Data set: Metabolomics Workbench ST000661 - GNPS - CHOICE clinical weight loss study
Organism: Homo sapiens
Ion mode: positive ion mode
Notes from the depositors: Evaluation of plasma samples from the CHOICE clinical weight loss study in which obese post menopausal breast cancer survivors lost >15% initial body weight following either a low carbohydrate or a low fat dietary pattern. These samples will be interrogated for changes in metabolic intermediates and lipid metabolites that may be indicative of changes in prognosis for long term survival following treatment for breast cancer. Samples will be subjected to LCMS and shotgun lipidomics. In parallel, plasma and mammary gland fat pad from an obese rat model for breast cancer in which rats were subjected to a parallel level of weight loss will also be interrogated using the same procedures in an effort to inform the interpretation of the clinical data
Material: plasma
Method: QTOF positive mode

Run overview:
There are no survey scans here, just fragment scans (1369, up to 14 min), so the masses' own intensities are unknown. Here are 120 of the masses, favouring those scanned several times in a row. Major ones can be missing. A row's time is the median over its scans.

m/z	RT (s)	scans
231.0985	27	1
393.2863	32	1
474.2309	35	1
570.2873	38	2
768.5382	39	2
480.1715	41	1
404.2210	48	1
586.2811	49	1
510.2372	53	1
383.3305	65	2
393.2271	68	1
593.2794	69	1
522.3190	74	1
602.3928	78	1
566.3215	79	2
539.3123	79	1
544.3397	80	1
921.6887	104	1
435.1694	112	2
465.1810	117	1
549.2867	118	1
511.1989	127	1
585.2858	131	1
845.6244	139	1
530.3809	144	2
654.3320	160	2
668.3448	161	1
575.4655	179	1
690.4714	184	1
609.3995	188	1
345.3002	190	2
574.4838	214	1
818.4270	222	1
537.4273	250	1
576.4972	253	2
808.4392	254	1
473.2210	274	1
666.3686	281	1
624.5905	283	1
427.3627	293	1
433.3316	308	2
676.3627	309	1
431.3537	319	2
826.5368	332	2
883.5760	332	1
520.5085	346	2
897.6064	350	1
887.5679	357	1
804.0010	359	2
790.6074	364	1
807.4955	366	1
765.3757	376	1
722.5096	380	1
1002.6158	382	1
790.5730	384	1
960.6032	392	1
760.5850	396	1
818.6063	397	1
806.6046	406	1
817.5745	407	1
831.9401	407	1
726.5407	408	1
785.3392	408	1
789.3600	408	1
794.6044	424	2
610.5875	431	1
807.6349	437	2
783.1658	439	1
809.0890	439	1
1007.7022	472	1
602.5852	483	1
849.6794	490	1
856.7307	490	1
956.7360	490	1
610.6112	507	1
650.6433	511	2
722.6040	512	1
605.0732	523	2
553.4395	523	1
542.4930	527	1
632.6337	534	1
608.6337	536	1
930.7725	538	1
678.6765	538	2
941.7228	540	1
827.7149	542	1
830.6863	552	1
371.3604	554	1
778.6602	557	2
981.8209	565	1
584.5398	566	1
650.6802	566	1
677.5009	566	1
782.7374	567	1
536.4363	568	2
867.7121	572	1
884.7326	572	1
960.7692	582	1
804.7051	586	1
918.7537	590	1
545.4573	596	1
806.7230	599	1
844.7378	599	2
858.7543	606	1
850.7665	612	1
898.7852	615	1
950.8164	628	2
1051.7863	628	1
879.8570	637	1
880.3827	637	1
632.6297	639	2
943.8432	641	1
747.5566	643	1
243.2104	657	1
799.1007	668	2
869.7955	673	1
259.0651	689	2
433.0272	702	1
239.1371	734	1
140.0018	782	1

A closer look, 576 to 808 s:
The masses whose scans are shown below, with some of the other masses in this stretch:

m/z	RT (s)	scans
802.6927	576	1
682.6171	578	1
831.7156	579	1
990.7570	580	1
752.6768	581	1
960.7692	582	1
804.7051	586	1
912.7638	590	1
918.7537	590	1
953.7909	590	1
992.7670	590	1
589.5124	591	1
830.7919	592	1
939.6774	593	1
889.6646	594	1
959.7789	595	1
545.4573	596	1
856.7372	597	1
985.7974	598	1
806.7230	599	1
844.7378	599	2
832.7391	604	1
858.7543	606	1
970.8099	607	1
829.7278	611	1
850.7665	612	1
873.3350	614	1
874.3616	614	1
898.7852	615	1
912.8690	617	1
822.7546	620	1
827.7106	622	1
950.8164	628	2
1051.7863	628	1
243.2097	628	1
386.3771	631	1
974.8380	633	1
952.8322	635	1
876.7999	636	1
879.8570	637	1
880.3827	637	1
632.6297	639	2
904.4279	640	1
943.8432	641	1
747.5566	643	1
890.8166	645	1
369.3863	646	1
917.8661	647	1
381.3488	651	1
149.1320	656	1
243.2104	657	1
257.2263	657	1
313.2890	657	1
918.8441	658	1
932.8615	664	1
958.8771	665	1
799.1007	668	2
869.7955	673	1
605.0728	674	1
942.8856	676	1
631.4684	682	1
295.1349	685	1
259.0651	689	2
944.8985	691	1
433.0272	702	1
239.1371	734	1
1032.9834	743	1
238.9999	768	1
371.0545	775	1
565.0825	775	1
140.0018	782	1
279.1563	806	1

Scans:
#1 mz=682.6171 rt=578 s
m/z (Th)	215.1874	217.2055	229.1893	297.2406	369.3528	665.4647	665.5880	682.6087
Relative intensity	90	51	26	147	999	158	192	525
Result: Candidate ion formulas, none certain: C42H84NO3S+ 0.08.

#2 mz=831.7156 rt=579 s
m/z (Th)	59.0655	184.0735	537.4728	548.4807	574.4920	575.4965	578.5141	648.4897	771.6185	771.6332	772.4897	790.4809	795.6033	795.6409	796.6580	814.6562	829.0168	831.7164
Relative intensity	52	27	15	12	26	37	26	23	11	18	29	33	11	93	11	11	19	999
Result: Ion formula probably C51H95N2O6+. This ion alone may not settle the call.

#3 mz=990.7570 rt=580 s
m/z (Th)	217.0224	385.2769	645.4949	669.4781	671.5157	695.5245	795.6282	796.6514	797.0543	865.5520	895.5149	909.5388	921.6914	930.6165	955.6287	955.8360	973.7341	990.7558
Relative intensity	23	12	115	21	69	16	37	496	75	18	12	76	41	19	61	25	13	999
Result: Ion formula probably C65H100NO6+. This scan alone may not settle the call.
Peak assignments:
  645.4949: C39H67NO6+•
  671.5157: C49H67O+
  795.6282: C54H83O4+
  796.6514: C58H84O+•
  990.7558: C65H100NO6+ precursor

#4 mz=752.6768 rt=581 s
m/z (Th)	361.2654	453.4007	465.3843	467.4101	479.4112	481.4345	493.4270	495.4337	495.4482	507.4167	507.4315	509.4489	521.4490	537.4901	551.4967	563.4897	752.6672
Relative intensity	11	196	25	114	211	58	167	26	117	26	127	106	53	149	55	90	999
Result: Level 4: C46H90NO6+.
Peak assignments:
  465.3843: C28H51NO4+•
  467.4101: C29H55O4+
  479.4112: C30H55O4+
  493.4270: C31H57O4+
  507.4315: C31H57NO4+•
  537.4901: C34H65O4+
  563.4897: C35H65NO4+•

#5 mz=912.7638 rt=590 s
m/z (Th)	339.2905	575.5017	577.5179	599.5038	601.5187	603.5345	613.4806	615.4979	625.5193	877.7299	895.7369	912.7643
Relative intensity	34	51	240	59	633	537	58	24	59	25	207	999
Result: Ion formula probably C57H102NO7+.
Peak assignments:
  339.2905: C21H39O3+
  575.5017: C37H67O4+
  577.5179: C37H69O4+
  599.5038: C39H67O4+
  601.5187: C39H69O4+
  603.5345: C39H71O4+
  613.4806: C39H65O5+
  625.5193: C41H69O4+
  895.7369: C57H99O7+ (NH3 lost)
  912.7643: C57H102NO7+ precursor

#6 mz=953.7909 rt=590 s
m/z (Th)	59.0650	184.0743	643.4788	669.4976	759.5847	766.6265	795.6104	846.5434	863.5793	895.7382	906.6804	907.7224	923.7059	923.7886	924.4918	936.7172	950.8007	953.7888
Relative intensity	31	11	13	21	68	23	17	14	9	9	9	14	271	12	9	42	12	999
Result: Ion formula C59H105N2O7+; adduct and structure open. This ion alone may not settle the call.

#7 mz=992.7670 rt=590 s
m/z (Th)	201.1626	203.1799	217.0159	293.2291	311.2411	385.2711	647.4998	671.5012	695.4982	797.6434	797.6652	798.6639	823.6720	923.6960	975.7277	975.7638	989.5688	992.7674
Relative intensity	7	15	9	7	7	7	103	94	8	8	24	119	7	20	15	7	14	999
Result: Ion formula probably C65H102NO6+.
Peak assignments:
  203.1799: C15H23+
  671.5012: C45H67O4+
  797.6434: C54H85O4+
  797.6652: C51H89O6+
  798.6639: C50H88NO6+
  923.6960: C60H93NO6+•
  992.7674: C65H102NO6+ precursor

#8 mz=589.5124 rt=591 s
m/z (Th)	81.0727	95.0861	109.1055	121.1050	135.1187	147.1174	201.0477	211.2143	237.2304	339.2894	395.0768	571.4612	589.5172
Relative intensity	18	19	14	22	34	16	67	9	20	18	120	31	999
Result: Fragments with one fitting formula: 147.1174 C11H15+, 95.0861 C7H11+.

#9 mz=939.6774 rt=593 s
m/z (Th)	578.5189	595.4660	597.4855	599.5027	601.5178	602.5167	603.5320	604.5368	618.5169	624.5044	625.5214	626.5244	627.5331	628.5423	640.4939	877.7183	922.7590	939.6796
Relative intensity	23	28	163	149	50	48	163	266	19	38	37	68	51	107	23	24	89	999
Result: Ion formula probably C59H96KO6+.
Peak assignments:
  595.4660: C41H64K+
  599.5027: C39H67O4+
  601.5178: C39H69O4+
  602.5167: C41H71K+•
  603.5320: C39H71O4+
  604.5368: C41H73K+•
  624.5044: C43H69K+•
  625.5214: C41H69O4+
  626.5244: C41H70O4+•
  627.5331: C41H71O4+
  628.5423: C41H72O4+•
  939.6796: C59H96KO6+ precursor

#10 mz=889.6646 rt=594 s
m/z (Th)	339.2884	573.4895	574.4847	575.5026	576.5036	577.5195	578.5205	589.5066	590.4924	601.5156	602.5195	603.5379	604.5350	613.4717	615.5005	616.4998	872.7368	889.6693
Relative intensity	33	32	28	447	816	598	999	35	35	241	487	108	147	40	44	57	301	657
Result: Ion formula probably C55H94KO6+.
Peak assignments:
  575.5026: C37H67O4+
  576.5036: C39H69K+•
  577.5195: C37H69O4+
  578.5205: C39H71K+•
  602.5195: C41H71K+•
  603.5379: C39H71O4+
  604.5350: C41H73K+•
  613.4717: C41H66KO+
  615.5005: C39H67O5+
  889.6693: C55H94KO6+ precursor

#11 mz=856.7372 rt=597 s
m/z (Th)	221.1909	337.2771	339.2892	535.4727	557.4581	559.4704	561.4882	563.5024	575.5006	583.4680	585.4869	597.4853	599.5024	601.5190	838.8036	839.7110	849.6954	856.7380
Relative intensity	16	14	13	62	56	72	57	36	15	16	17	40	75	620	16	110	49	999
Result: Ion formula probably C54H98NO6+.
Peak assignments:
  535.4727: C34H63O4+
  557.4581: C36H61O4+
  559.4704: C36H63O4+
  561.4882: C36H65O4+
  563.5024: C36H67O4+
  597.4853: C39H65O4+
  599.5024: C39H67O4+
  601.5190: C39H69O4+
  839.7110: C54H95O6+ (NH3 lost)
  856.7380: C54H98NO6+ precursor

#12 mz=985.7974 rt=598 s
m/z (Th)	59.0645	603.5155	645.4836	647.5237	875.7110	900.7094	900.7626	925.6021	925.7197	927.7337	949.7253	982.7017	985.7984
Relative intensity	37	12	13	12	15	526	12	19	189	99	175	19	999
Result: Ion formula C63H105N2O6+; adduct and structure open. This ion alone may not settle the call.
Peak assignments:
  900.7094: C58H94NO6+ (C5H11N lost)
  925.7197: C60H95NO6+•
  927.7337: C60H97NO6+•
  985.7984: C63H105N2O6+ precursor

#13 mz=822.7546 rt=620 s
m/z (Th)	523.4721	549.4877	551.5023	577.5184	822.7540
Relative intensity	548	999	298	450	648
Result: [M+NH4]+ of TG 48:1, C51H96O6 (rule-based lipid annotation).
Peak assignments:
  523.4721: C33H63O4+
  549.4877: C35H65O4+
  551.5023: C35H67O4+
  577.5184: C37H69O4+
  822.7540: C51H100NO6+ precursor

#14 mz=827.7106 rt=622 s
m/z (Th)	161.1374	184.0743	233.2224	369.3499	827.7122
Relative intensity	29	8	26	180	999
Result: Appears at about the same time as scan 13, and together they fit one molecule, C51H96O6, as [M+NH4]+ there and [M+Na]+ here. The ion is then C51H96NaO6+.

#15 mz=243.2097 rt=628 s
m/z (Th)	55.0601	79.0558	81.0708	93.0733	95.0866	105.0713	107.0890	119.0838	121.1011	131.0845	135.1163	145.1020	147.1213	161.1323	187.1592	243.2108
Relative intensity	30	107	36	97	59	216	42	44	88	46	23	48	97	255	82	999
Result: Ion formula probably C18H27+. This scan alone may not settle the call.

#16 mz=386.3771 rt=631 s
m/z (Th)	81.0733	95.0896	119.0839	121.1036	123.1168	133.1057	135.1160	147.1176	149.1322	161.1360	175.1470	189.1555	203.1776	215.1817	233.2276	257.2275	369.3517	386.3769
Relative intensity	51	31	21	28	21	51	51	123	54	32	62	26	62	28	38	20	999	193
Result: Ion formula C27H48N+; adduct and structure open.
Peak assignments:
  135.1160: C10H15+
  147.1176: C11H15+
  149.1322: C11H17+
  369.3517: C27H45+ (NH3 lost)
  386.3769: C27H48N+ precursor

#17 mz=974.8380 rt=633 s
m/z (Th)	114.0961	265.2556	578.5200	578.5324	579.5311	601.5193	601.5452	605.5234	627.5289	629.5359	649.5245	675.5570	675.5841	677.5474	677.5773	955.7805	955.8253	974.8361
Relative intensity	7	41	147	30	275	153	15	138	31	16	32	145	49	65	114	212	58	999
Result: Ion formula probably C60H112NO8+.

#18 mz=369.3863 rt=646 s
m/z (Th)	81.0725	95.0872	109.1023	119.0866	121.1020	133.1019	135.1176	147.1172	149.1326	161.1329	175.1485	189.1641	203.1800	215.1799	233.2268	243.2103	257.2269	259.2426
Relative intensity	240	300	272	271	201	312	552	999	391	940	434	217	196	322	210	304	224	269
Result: Fragments with one fitting formula: 161.1329 C12H17+, 149.1326 C11H17+, 147.1172 C11H15+, 135.1176 C10H15+, 133.1019 C10H13+, 121.1020 C9H13+, 119.0866 C9H11+.

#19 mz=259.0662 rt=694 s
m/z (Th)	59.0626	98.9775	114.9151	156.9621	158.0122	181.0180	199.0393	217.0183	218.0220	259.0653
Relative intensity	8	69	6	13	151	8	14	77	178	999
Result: Probably not a sample metabolite as such: iron adduct ion, FeC13H17NO+.

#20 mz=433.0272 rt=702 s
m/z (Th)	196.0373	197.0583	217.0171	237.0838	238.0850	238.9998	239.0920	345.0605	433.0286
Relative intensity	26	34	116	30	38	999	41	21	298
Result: Candidate ion formulas, none certain: C11H16N4NaO9P2+ 0.10.

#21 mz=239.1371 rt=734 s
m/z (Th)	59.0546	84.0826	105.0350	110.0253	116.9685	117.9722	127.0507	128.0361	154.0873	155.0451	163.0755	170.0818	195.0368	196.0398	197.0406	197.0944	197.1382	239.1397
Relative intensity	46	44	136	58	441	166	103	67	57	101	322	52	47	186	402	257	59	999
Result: Fragments with one fitting formula: 155.0451 C6H7N2O3+.

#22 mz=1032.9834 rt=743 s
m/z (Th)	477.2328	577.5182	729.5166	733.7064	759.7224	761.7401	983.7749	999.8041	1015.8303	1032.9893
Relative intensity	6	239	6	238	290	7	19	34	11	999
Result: Ion formula probably C66H130NO6+.
Peak assignments:
  577.5182: C37H69O4+
  733.7064: C48H93O4+
  759.7224: C50H95O4+
  1032.9893: C66H130NO6+ precursor

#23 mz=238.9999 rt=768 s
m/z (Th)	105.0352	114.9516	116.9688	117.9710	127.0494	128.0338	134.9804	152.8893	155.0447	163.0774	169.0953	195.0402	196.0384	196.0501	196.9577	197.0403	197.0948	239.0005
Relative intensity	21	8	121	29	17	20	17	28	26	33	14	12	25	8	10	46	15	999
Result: Unknown.

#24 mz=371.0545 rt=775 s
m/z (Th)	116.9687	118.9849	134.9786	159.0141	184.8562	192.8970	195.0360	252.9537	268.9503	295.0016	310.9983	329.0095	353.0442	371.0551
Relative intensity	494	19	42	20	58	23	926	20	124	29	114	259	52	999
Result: Reads as metal adduct ion.

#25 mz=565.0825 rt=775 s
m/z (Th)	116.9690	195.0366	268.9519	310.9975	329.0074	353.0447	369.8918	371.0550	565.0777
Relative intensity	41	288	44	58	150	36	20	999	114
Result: Candidate ion formulas, none certain: C16H27N2O16P2+ 0.18.

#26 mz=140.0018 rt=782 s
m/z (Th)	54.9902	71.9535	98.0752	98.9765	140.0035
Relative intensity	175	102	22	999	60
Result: Reads as inorganic or metal-containing ion.

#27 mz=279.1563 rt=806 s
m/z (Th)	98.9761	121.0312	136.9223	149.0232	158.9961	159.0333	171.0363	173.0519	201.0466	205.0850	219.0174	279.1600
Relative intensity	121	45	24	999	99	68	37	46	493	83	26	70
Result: Probably not a sample metabolite as such: calcium adduct ion, CaC10H27N2O4+.

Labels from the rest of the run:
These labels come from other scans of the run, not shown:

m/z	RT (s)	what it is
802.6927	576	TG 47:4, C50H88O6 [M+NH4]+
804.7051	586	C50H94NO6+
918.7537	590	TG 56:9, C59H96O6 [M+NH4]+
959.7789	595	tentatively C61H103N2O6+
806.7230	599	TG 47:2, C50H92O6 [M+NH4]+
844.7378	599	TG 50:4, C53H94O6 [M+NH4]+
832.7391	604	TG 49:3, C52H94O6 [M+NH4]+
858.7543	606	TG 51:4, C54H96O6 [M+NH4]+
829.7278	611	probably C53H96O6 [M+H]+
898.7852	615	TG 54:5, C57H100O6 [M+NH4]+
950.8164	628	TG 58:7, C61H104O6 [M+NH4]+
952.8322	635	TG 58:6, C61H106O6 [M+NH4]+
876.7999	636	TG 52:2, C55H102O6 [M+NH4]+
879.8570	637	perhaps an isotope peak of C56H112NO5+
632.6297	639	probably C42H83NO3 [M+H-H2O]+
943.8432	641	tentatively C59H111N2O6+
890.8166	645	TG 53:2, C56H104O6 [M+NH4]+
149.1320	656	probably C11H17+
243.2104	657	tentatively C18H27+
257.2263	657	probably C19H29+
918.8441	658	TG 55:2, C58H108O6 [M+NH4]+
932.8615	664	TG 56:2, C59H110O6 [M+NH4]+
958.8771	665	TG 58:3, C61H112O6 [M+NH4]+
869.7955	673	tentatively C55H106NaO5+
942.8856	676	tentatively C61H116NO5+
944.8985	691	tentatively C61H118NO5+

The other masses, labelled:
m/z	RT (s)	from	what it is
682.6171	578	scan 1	unknown
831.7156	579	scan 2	tentatively C51H95N2O6+
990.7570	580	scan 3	tentatively C65H100NO6+
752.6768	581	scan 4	C46H90NO6+
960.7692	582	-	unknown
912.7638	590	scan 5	tentatively C57H102NO7+
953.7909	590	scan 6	probably C59H105N2O7+
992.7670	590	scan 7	tentatively C65H102NO6+
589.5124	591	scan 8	unknown
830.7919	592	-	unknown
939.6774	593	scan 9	tentatively C59H96KO6+
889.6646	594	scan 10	tentatively C55H94KO6+
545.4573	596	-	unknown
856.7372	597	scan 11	tentatively C54H98NO6+
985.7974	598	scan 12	probably C63H105N2O6+
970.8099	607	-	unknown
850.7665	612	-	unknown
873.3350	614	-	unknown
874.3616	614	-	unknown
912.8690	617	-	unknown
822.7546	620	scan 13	TG 48:1, C51H96O6 [M+NH4]+
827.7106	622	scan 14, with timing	probably [M+Na]+ of the molecule that gives 822.7546 (TG 48:1)
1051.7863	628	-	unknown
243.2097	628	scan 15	tentatively C18H27+
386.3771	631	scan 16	C27H48N+
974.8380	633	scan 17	tentatively C60H112NO8+
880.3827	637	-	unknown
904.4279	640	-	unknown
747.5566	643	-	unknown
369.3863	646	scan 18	unknown
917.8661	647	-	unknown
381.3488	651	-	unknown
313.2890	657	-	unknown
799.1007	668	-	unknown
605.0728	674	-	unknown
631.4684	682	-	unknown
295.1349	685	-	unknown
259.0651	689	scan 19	probably an iron adduct ion
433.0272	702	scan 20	unknown
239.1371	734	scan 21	unknown
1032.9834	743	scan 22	tentatively C66H130NO6+
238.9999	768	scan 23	unknown
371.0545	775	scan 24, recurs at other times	probably a metal adduct ion (perhaps background, or a peak's tail)
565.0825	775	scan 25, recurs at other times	unknown (perhaps background, or a peak's tail)
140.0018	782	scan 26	probably an inorganic or metal-containing ion
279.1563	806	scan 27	probably a calcium adduct ion

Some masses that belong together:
- At 620 s, 2 masses probably come from one molecule, TG 48:1 (C51H96O6): 822.7546 [M+NH4]+ and 827.7106 [M+Na]+.